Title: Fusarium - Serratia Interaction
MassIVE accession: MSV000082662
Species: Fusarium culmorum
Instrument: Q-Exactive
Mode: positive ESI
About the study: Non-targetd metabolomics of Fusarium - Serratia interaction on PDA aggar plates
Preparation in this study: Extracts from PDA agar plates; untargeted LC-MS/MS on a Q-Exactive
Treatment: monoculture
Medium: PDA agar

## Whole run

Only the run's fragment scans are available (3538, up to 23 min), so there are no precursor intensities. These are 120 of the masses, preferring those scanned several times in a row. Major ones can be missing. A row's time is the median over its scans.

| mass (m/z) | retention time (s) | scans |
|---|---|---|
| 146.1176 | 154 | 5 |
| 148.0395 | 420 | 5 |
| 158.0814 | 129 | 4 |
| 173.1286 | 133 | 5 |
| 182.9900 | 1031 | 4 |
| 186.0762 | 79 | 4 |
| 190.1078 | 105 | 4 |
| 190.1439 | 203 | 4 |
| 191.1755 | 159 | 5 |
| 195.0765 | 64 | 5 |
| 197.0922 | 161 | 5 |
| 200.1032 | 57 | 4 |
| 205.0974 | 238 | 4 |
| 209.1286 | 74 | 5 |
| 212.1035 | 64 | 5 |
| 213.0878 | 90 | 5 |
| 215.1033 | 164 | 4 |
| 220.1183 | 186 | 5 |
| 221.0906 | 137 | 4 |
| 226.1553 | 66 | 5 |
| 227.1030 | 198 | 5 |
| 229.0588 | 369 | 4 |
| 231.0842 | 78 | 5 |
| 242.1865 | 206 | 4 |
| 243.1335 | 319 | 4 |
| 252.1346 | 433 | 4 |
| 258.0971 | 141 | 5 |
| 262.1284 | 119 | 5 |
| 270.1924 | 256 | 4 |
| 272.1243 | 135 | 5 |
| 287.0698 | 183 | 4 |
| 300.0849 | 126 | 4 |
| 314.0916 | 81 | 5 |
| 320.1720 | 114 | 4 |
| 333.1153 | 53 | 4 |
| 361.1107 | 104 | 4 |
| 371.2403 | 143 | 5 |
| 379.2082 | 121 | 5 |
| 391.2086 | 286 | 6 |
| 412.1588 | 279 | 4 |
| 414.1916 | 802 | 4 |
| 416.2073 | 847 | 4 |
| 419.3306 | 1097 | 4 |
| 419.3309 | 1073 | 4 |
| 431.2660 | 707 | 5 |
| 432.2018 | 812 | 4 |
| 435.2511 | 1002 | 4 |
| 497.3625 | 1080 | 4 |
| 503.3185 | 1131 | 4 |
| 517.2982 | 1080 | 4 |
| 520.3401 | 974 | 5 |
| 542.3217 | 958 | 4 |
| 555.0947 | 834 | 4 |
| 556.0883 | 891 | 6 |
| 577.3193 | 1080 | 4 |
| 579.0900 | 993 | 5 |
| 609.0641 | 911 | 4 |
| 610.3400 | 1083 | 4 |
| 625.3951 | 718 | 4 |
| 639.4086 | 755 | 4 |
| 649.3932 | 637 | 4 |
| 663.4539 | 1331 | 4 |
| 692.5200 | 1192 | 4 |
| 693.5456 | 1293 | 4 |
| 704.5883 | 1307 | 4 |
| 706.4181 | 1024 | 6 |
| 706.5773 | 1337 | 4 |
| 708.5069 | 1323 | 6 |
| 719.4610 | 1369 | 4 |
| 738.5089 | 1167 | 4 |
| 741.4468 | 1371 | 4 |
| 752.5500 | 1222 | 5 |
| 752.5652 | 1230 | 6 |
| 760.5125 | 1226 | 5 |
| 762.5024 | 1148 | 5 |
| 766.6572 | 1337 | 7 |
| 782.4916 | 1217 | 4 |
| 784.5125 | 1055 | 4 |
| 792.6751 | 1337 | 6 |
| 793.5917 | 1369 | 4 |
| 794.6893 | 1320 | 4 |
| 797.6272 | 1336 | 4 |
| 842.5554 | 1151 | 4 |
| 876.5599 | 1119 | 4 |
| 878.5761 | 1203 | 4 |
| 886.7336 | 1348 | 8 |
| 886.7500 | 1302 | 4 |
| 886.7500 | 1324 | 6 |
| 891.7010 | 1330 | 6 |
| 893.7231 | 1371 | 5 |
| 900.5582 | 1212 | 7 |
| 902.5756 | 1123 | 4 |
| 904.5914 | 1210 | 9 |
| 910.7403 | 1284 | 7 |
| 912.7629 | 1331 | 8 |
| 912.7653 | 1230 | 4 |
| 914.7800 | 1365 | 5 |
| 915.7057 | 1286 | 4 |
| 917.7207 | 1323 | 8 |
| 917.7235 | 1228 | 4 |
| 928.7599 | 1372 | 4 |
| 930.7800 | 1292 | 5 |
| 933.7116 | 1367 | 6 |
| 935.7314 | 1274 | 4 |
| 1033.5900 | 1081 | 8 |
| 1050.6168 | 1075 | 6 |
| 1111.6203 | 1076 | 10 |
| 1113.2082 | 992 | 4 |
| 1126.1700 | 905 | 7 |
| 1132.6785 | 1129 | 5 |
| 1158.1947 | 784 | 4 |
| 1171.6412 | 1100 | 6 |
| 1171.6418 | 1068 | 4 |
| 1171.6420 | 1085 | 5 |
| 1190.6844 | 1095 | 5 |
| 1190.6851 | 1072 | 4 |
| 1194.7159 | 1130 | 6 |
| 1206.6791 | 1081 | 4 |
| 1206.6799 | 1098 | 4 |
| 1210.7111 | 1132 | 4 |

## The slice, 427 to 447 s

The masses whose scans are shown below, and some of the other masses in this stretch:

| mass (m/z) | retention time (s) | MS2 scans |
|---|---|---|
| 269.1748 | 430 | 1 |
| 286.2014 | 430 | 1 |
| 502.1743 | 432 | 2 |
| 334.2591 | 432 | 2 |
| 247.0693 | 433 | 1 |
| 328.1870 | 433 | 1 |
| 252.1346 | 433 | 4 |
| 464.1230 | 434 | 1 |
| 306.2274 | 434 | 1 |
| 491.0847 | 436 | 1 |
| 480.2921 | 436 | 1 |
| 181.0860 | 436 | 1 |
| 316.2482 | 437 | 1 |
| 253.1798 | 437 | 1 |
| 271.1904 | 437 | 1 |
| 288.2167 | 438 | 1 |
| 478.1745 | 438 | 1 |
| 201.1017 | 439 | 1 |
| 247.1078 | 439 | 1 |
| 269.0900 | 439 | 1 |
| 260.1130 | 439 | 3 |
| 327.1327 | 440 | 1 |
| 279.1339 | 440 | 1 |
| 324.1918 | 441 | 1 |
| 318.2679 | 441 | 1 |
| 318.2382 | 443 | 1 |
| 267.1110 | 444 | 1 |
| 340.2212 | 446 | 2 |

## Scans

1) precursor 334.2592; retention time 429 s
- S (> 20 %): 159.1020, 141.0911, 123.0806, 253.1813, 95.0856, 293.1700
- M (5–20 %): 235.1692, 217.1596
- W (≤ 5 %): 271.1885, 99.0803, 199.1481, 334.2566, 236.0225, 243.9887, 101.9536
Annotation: The ion is C17H36NO5+. Estimated probability 0.96.
Peaks: 334.2566 C17H36NO5+ (precursor) | 253.1813 C15H25O3+ | 235.1692 C15H23O2+ | 217.1596 C15H21O+ | 159.1020 C8H15O3+ | 141.0911 C8H13O2+ | 123.0806 C8H11O+ | 99.0803 C6H11O+ | 95.0856 C7H11+

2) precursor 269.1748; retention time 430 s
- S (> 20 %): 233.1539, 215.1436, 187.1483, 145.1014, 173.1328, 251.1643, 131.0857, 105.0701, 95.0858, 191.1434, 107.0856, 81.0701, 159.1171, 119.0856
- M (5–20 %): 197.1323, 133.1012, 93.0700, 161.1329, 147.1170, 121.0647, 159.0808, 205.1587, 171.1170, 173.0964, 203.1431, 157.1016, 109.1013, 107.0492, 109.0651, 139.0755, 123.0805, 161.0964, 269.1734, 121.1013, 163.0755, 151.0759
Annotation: The ion is C15H25O4+. Estimated probability 1.00.
Peaks: 269.1734 C15H25O4+ (precursor) | 251.1643 C15H23O3+ (H2O lost) | 233.1539 C15H21O2+ (2 H2O lost) | 215.1436 C15H19O+ (3 H2O lost) | 205.1587 C14H21O+ (CH2O2 + H2O lost) | 203.1431 C14H19O+ | 197.1323 C15H17+ | 191.1434 C13H19O+ (C2H6O3 lost) | 187.1483 C14H19+ | 173.1328 C13H17+ | 173.0964 C12H13O+ | 171.1170 C13H15+ | 161.1329 C12H17+ | 159.1171 C12H15+ | 157.1016 C12H13+ | 151.0759 C9H11O2+ | 147.1170 C11H15+ | 145.1014 C11H13+ | 139.0755 C8H11O2+ | 133.1012 C10H13+ | 131.0857 C10H11+ | 123.0805 C8H11O+ | 121.1013 C9H13+ | 121.0647 C8H9O+ | 119.0856 C9H11+ | 109.1013 C8H13+ | 109.0651 C7H9O+ | 107.0856 C8H11+ | 107.0492 C7H7O+ | 105.0701 C8H9+ | 95.0858 C7H11+ | 93.0700 C7H9+ | 81.0701 C6H9+

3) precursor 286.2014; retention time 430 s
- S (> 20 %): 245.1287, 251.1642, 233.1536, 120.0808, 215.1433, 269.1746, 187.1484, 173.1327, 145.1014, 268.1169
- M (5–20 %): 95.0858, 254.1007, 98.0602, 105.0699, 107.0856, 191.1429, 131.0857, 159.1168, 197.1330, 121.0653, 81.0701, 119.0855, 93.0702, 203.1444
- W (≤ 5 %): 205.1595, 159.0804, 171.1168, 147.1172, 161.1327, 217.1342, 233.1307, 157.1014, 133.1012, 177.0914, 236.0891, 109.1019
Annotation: The ion is C15H28NO4+. Estimated probability 1.00.
Peaks: 269.1746 C15H25O4+ (NH3 lost) | 251.1642 C15H23O3+ (H2O + NH3 lost) | 233.1536 C15H21O2+ (2 H2O + NH3 lost) | 215.1433 C15H19O+ | 197.1330 C15H17+ | 191.1429 C13H19O+ | 187.1484 C14H19+ | 173.1327 C13H17+ | 159.1168 C12H15+ | 145.1014 C11H13+ | 131.0857 C10H11+ | 121.0653 C8H9O+ | 119.0855 C9H11+ | 107.0856 C8H11+ | 105.0699 C8H9+ | 95.0858 C7H11+ | 93.0702 C7H9+ | 81.0701 C6H9+

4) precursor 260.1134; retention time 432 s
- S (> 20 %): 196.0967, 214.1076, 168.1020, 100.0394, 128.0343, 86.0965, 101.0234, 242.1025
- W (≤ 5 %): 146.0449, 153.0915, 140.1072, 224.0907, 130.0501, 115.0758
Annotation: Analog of 2-(3-carboxypropanoylamino)-3-methylpentanoic acid (CCC(C)C(N=C(O)CCC(=O)O)C(=O)O); mass difference +27.9949, +CO. That gives C11H17NO6 ([M+H]+). The scaffold is a hypothesis.
Peaks: 242.1025 C11H16NO5+ (H2O lost) | 214.1076 C10H16NO4+ (CH2O2 lost) | 196.0967 C10H14NO3+ (CH2O2 + H2O lost) | 168.1020 C9H14NO2+ (C2H4O4 lost) | 146.0449 C5H8NO4+ | 128.0343 C5H6NO3+ | 115.0758 C6H11O2+ | 101.0234 C4H5O3+ | 100.0394 C4H6NO2+ | 86.0965 C5H12N+

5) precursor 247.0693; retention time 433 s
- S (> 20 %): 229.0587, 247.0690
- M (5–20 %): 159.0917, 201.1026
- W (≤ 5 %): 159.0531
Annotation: Tentative composition C10H12N2NaO4+. Estimated probability 0.78.
Peaks: 247.0690 C10H12N2NaO4+ (precursor) | 229.0587 C10H10N2NaO3+ (H2O lost)

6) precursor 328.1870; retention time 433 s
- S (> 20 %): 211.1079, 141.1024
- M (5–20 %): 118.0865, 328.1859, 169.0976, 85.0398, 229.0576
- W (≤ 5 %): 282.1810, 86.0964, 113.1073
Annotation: Likely formula C15H25N3O5 ([M+H]+, ion C15H26N3O5+). Estimated probability 0.99. Likely class: Carboxylic acids and derivatives.
Peaks: 328.1859 C15H26N3O5+ (precursor) | 211.1079 C10H15N2O3+ | 169.0976 C8H13N2O2+ | 141.1024 C7H13N2O+ | 118.0865 C5H12NO2+ | 85.0398 C3H5N2O+
Candidates for C15H25N3O5 [M+H]+, with the chance of each: CC(C)CC1NC(=O)C(CC(=O)NC(C(=O)O)C(C)C)NC1=O (in silico), p=0.13 | CC(C)C(NC(=O)CCC1NC(=O)C(C(C)C)NC1=O)C(=O)O (in silico), p=0.04 | not listed, p=0.83

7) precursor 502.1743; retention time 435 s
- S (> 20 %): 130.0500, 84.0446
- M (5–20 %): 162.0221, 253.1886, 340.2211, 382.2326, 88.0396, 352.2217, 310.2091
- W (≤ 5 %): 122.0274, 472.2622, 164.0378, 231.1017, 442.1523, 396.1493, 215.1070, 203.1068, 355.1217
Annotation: Likely formula C22H31NO10S ([M+H]+, ion C22H32NO10S+). Estimated probability 0.79. Likely class: Carboxylic acids and derivatives.
Peaks: 162.0221 C5H8NO3S+ | 130.0500 C5H8NO3+ | 122.0274 C3H8NO2S+ | 88.0396 C3H6NO2+ | 84.0446 C4H6NO+
Candidates for C22H31NO10S [M+H]+, with the chance of each: CC(=O)NC(CSC1C(C)C(=O)C(O)C2(CO)C1OC1C(OC(C)=O)CC2(C)C12CO2)C(=O)O (in silico), p=0.13 | CC(=O)NC(CSC1C(C)C(=O)C(OC(C)=O)C2(CO)C1OC1C(O)CC2(C)C12CO2)C(=O)O (in silico), p=0.04 | not listed, p=0.83

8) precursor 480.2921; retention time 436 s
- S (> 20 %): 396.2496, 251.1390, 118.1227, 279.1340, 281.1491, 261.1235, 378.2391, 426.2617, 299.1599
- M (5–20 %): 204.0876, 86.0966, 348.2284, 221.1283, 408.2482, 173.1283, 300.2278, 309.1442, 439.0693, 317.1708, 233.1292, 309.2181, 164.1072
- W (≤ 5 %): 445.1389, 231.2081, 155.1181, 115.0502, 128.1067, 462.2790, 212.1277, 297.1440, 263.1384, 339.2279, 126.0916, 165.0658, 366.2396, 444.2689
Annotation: Neutral losses: 3 H2O to 426.2617, C6H12O6 to 300.2278. By mass alone: 164.1072 C10H14NO+, 118.1227 C6H16NO+, 86.0966 C5H12N+. Formula: undetermined. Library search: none.

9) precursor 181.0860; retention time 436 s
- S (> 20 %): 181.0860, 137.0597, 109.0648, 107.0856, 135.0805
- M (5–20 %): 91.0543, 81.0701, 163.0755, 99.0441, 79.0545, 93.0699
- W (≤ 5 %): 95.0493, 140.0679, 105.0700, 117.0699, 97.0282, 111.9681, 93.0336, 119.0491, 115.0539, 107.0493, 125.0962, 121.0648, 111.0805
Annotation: The ion is C10H13O3+. Estimated probability 1.00.
Peaks: 181.0860 C10H13O3+ (precursor) | 163.0755 C10H11O2+ (H2O lost) | 137.0597 C8H9O2+ (C2H4O lost) | 135.0805 C9H11O+ (CH2O2 lost) | 117.0699 C9H9+ (CH2O2 + H2O lost) | 109.0648 C7H9O+ (C3H4O2 lost) | 107.0856 C8H11+ (C2H2O3 lost) | 105.0700 C8H9+ (C2H4O3 lost) | 99.0441 C5H7O2+ (C5H6O lost) | 95.0493 C6H7O+ (C4H6O2 lost) | 93.0699 C7H9+ (C3H4O3 lost) | 91.0543 C7H7+ (C3H6O3 lost) | 81.0701 C6H9+ | 79.0545 C6H7+

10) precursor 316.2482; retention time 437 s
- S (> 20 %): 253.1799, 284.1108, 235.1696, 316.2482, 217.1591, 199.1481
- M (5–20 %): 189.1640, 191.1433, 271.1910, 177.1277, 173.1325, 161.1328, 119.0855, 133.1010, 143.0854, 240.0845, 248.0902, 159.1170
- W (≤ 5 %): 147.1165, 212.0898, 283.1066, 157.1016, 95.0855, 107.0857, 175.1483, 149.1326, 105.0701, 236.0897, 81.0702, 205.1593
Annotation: Likely formula C17H30O4 ([M+NH4]+, ion C17H34NO4+). Estimated probability 0.75.
Peaks: 316.2482 C17H34NO4+ (precursor) | 271.1910 C15H27O4+ (C2H7N lost) | 253.1799 C15H25O3+ | 235.1696 C15H23O2+ | 217.1591 C15H21O+ | 199.1481 C15H19+ | 189.1640 C14H21+ | 173.1325 C13H17+ | 161.1328 C12H17+ | 159.1170 C12H15+ | 147.1165 C11H15+ | 143.0854 C11H11+ | 133.1010 C10H13+ | 119.0855 C9H11+

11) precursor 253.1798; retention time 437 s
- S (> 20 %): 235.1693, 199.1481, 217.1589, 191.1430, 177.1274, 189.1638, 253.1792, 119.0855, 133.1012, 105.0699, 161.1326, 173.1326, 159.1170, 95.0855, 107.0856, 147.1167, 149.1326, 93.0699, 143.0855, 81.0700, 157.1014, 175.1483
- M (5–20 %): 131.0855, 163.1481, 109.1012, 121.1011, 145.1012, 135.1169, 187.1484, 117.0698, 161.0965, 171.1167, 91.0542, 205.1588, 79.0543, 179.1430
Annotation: The ion is C15H25O3+. Estimated probability 1.00.
Peaks: 253.1792 C15H25O3+ (precursor) | 235.1693 C15H23O2+ (H2O lost) | 217.1589 C15H21O+ (2 H2O lost) | 205.1588 C14H21O+ (CH4O2 lost) | 199.1481 C15H19+ (3 H2O lost) | 191.1430 C13H19O+ (C2H6O2 lost) | 189.1638 C14H21+ (CH2O2 + H2O lost) | 187.1484 C14H19+ | 179.1430 C12H19O+ (C3H6O2 lost) | 177.1274 C12H17O+ (C3H8O2 lost) | 175.1483 C13H19+ (C2H6O3 lost) | 173.1326 C13H17+ | 171.1167 C13H15+ | 163.1481 C12H19+ (C3H6O3 lost) | 161.1326 C12H17+ (C3H8O3 lost) | 159.1170 C12H15+ | 157.1014 C12H13+ | 149.1326 C11H17+ | 147.1167 C11H15+ | 135.1169 C10H15+ | 133.1012 C10H13+ | 131.0855 C10H11+ | 121.1011 C9H13+ | 119.0855 C9H11+ | 117.0698 C9H9+ | 109.1012 C8H13+ | 107.0856 C8H11+ | 105.0699 C8H9+ | 95.0855 C7H11+ | 93.0699 C7H9+ | 91.0542 C7H7+ | 81.0700 C6H9+ | 79.0543 C6H7+

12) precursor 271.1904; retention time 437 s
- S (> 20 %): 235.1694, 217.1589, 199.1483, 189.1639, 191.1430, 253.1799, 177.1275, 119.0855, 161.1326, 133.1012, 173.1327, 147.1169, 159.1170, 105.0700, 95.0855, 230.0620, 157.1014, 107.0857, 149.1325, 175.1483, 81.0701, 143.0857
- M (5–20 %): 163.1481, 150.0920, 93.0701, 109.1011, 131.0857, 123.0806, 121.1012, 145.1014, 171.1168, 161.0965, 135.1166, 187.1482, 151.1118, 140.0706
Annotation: The ion is C15H27O4+. Estimated probability 1.00.
Peaks: 253.1799 C15H25O3+ (H2O lost) | 235.1694 C15H23O2+ (2 H2O lost) | 217.1589 C15H21O+ (3 H2O lost) | 199.1483 C15H19+ | 191.1430 C13H19O+ | 189.1639 C14H21+ | 187.1482 C14H19+ | 177.1275 C12H17O+ | 175.1483 C13H19+ | 173.1327 C13H17+ | 171.1168 C13H15+ | 163.1481 C12H19+ | 161.1326 C12H17+ | 159.1170 C12H15+ | 157.1014 C12H13+ | 151.1118 C10H15O+ | 149.1325 C11H17+ | 147.1169 C11H15+ | 145.1014 C11H13+ | 143.0857 C11H11+ | 135.1166 C10H15+ | 133.1012 C10H13+ | 131.0857 C10H11+ | 123.0806 C8H11O+ | 121.1012 C9H13+ | 119.0855 C9H11+ | 109.1011 C8H13+ | 107.0857 C8H11+ | 105.0700 C8H9+ | 95.0855 C7H11+ | 93.0701 C7H9+ | 81.0701 C6H9+

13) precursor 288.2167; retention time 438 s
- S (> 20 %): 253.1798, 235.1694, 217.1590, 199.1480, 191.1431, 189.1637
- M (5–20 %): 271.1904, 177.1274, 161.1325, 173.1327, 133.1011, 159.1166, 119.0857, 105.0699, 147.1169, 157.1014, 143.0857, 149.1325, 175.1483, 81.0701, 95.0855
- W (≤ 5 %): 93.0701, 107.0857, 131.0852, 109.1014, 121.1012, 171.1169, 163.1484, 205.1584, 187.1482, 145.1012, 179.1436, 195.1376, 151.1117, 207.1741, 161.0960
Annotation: The ion is C15H30NO4+. Estimated probability 1.00. Likely class: Prenol lipids.
Peaks: 271.1904 C15H27O4+ (NH3 lost) | 253.1798 C15H25O3+ (H2O + NH3 lost) | 235.1694 C15H23O2+ (2 H2O + NH3 lost) | 217.1590 C15H21O+ | 199.1480 C15H19+ | 191.1431 C13H19O+ | 189.1637 C14H21+ | 177.1274 C12H17O+ | 175.1483 C13H19+ | 173.1327 C13H17+ | 161.1325 C12H17+ | 159.1166 C12H15+ | 157.1014 C12H13+ | 149.1325 C11H17+ | 147.1169 C11H15+ | 143.0857 C11H11+ | 133.1011 C10H13+ | 131.0852 C10H11+ | 119.0857 C9H11+ | 107.0857 C8H11+ | 105.0699 C8H9+ | 95.0855 C7H11+ | 93.0701 C7H9+ | 81.0701 C6H9+

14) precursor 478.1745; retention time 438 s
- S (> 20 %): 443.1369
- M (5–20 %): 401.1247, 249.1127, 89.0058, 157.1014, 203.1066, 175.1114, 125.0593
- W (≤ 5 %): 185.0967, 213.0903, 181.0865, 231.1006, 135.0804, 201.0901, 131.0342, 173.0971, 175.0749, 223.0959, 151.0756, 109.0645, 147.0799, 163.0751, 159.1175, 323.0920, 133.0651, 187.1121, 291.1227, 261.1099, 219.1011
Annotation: Neutral losses: H2O + NH3 to 443.1369. Candidate ion formulas, none certain: C20H32NO10S+, score 0.87. Under C20H32NO10S+: peaks explained: 443.1369 C20H27O9S+, 401.1247 C18H25O8S+, 249.1127 C14H17O4+, 203.1066 C13H15O2+, 185.0967 C13H13O+, 175.1114 C12H15O+, 157.1014 C12H13+, 125.0593 C7H9O2+, 89.0058 C3H5OS+. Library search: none.

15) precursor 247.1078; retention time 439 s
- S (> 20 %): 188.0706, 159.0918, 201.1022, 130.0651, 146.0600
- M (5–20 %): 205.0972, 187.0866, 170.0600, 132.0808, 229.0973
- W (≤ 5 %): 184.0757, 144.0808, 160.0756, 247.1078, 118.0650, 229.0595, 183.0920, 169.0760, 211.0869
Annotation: Putatively N-Acetyltryptophan (C13H14N2O3, [M+H]+): CC(=O)NC(Cc1c[nH]c2ccccc12)C(=O)O Regioisomers cannot be ruled out by MS2. (Carboxylic acids and derivatives).
Peaks: 247.1078 C13H15N2O3+ (precursor) | 229.0973 C13H13N2O2+ (H2O lost) | 211.0869 C13H11N2O+ (2 H2O lost) | 205.0972 C11H13N2O2+ (C2H2O lost) | 201.1022 C12H13N2O+ (CH2O2 lost) | 188.0706 C11H10NO2+ (C2H5NO lost) | 187.0866 C11H11N2O+ (C2H4O2 lost) | 184.0757 C12H10NO+ (CH5NO2 lost) | 183.0920 C12H11N2+ (CH2O2 + H2O lost) | 170.0600 C11H8NO+ (C2H7NO2 lost) | 169.0760 C11H9N2+ (C2H6O3 lost) | 160.0756 C10H10NO+ (C3H5NO2 lost) | 159.0918 C10H11N2+ tryptophan immonium | 146.0600 C9H8NO+ | 144.0808 C10H10N+ | 132.0808 C9H10N+ | 130.0651 C9H8N+ indolylmethyl (quinolinium) | 118.0650 C8H8N+

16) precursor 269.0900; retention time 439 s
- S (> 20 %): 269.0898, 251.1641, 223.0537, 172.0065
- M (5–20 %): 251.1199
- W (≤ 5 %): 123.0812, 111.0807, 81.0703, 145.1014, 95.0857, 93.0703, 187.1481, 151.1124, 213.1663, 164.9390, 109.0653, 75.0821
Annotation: Elutes with scan 15, and together they fit one molecule, C13H14N2O3, as [M+H]+ there and [M+Na]+ here. The ion is then C13H14N2NaO3+.

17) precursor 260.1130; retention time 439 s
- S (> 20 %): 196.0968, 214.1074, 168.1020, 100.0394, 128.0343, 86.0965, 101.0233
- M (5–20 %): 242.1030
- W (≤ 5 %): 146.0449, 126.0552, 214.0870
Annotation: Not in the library, but it fragments like 2-(3-carboxypropanoylamino)-3-methylpentanoic acid (CCC(C)C(N=C(O)CCC(=O)O)C(=O)O) offset by +27.9949 = +CO. Ion C11H18NO6+, neutral C11H17NO6. The scaffold is a hypothesis.
Peaks: 242.1030 C11H16NO5+ (H2O lost) | 214.1074 C10H16NO4+ (CH2O2 lost) | 196.0968 C10H14NO3+ (CH2O2 + H2O lost) | 168.1020 C9H14NO2+ (C2H4O4 lost) | 146.0449 C5H8NO4+ | 128.0343 C5H6NO3+ | 101.0233 C4H5O3+ | 100.0394 C4H6NO2+ | 86.0965 C5H12N+

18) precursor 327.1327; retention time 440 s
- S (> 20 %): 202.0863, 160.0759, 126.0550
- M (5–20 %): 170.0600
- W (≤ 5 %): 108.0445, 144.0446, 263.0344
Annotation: Tentative composition C18H19N2O4+. Estimated probability 0.69.
Peaks: 202.0863 C12H12NO2+ | 170.0600 C11H8NO+ | 160.0759 C10H10NO+ | 126.0550 C6H8NO2+ | 108.0445 C6H6NO+

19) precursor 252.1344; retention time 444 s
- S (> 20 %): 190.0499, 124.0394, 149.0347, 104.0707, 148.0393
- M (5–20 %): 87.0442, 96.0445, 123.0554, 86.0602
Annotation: Candidate ion formulas, none certain: C12H18N3O3+, score 0.68. The first would be C12H17N3O3 as [M+H]+. Under C12H18N3O3+: assigned ions: 149.0347 C7H5N2O2+, 148.0393 C8H6NO2+, 124.0394 C6H6NO2+, 123.0554 C6H7N2O+, 104.0707 C4H10NO2+, 96.0445 C5H6NO+, 87.0442 C4H7O2+, 86.0602 C4H8NO+. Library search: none.

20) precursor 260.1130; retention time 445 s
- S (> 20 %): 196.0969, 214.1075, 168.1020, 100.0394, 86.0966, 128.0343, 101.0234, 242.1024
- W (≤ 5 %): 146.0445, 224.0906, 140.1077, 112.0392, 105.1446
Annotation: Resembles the [M+H]+ spectrum of 2-(3-carboxypropanoylamino)-3-methylpentanoic acid (CCC(C)C(N=C(O)CCC(=O)O)C(=O)O, m/z 232.1179); the precursor differs by +CO. Ion C11H18NO6+, neutral C11H17NO6. The link is tentative.
Peaks: 242.1024 C11H16NO5+ (H2O lost) | 214.1075 C10H16NO4+ (CH2O2 lost) | 196.0969 C10H14NO3+ (CH2O2 + H2O lost) | 168.1020 C9H14NO2+ (C2H4O4 lost) | 146.0445 C5H8NO4+ | 128.0343 C5H6NO3+ | 101.0234 C4H5O3+ | 100.0394 C4H6NO2+ | 86.0966 C5H12N+

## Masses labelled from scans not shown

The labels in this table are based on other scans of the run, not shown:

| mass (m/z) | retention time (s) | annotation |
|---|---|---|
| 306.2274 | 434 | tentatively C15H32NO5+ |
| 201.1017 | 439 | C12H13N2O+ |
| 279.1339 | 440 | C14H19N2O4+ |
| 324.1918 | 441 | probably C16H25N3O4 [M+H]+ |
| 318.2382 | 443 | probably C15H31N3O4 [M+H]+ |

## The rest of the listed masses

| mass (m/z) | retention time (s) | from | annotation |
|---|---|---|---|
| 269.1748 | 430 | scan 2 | C15H25O4+ |
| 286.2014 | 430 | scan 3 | C15H28NO4+ |
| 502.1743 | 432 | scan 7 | probably C22H31NO10S [M+H]+ |
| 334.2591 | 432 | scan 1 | C17H36NO5+ |
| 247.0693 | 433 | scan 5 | tentatively C10H12N2NaO4+ |
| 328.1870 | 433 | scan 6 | probably C15H25N3O5 [M+H]+ |
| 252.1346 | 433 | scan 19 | unknown |
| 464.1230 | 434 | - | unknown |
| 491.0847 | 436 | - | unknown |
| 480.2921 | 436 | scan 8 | unknown |
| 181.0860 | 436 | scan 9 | C10H13O3+ |
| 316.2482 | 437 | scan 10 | probably C17H30O4 [M+NH4]+ |
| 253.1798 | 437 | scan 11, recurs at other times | C15H25O3+ (perhaps background, or a peak's tail) |
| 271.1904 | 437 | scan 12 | C15H27O4+ |
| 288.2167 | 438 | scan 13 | C15H30NO4+ |
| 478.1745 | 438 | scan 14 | unknown |
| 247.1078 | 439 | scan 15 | putatively N-Acetyltryptophan, C13H14N2O3 [M+H]+ |
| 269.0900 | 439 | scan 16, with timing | probably [M+Na]+ of the molecule that gives 247.1078 (putatively N-Acetyltryptophan) |
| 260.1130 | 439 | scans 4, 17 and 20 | probably C11H17NO6 [M+H]+ |
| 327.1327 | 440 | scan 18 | tentatively C18H19N2O4+ |
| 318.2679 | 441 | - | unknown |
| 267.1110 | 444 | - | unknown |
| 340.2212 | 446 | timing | probably [M+Na]+ of the molecule that gives 318.2382 (C15H31N3O4) |

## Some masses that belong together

- At 439 s, 2 masses probably come from one molecule, putatively N-Acetyltryptophan (C13H14N2O3): 247.1078 [M+H]+ and 269.0900 [M+Na]+.
- At 443 s, 2 masses probably come from one molecule, C15H31N3O4: 318.2382 [M+H]+ and 340.2212 [M+Na]+.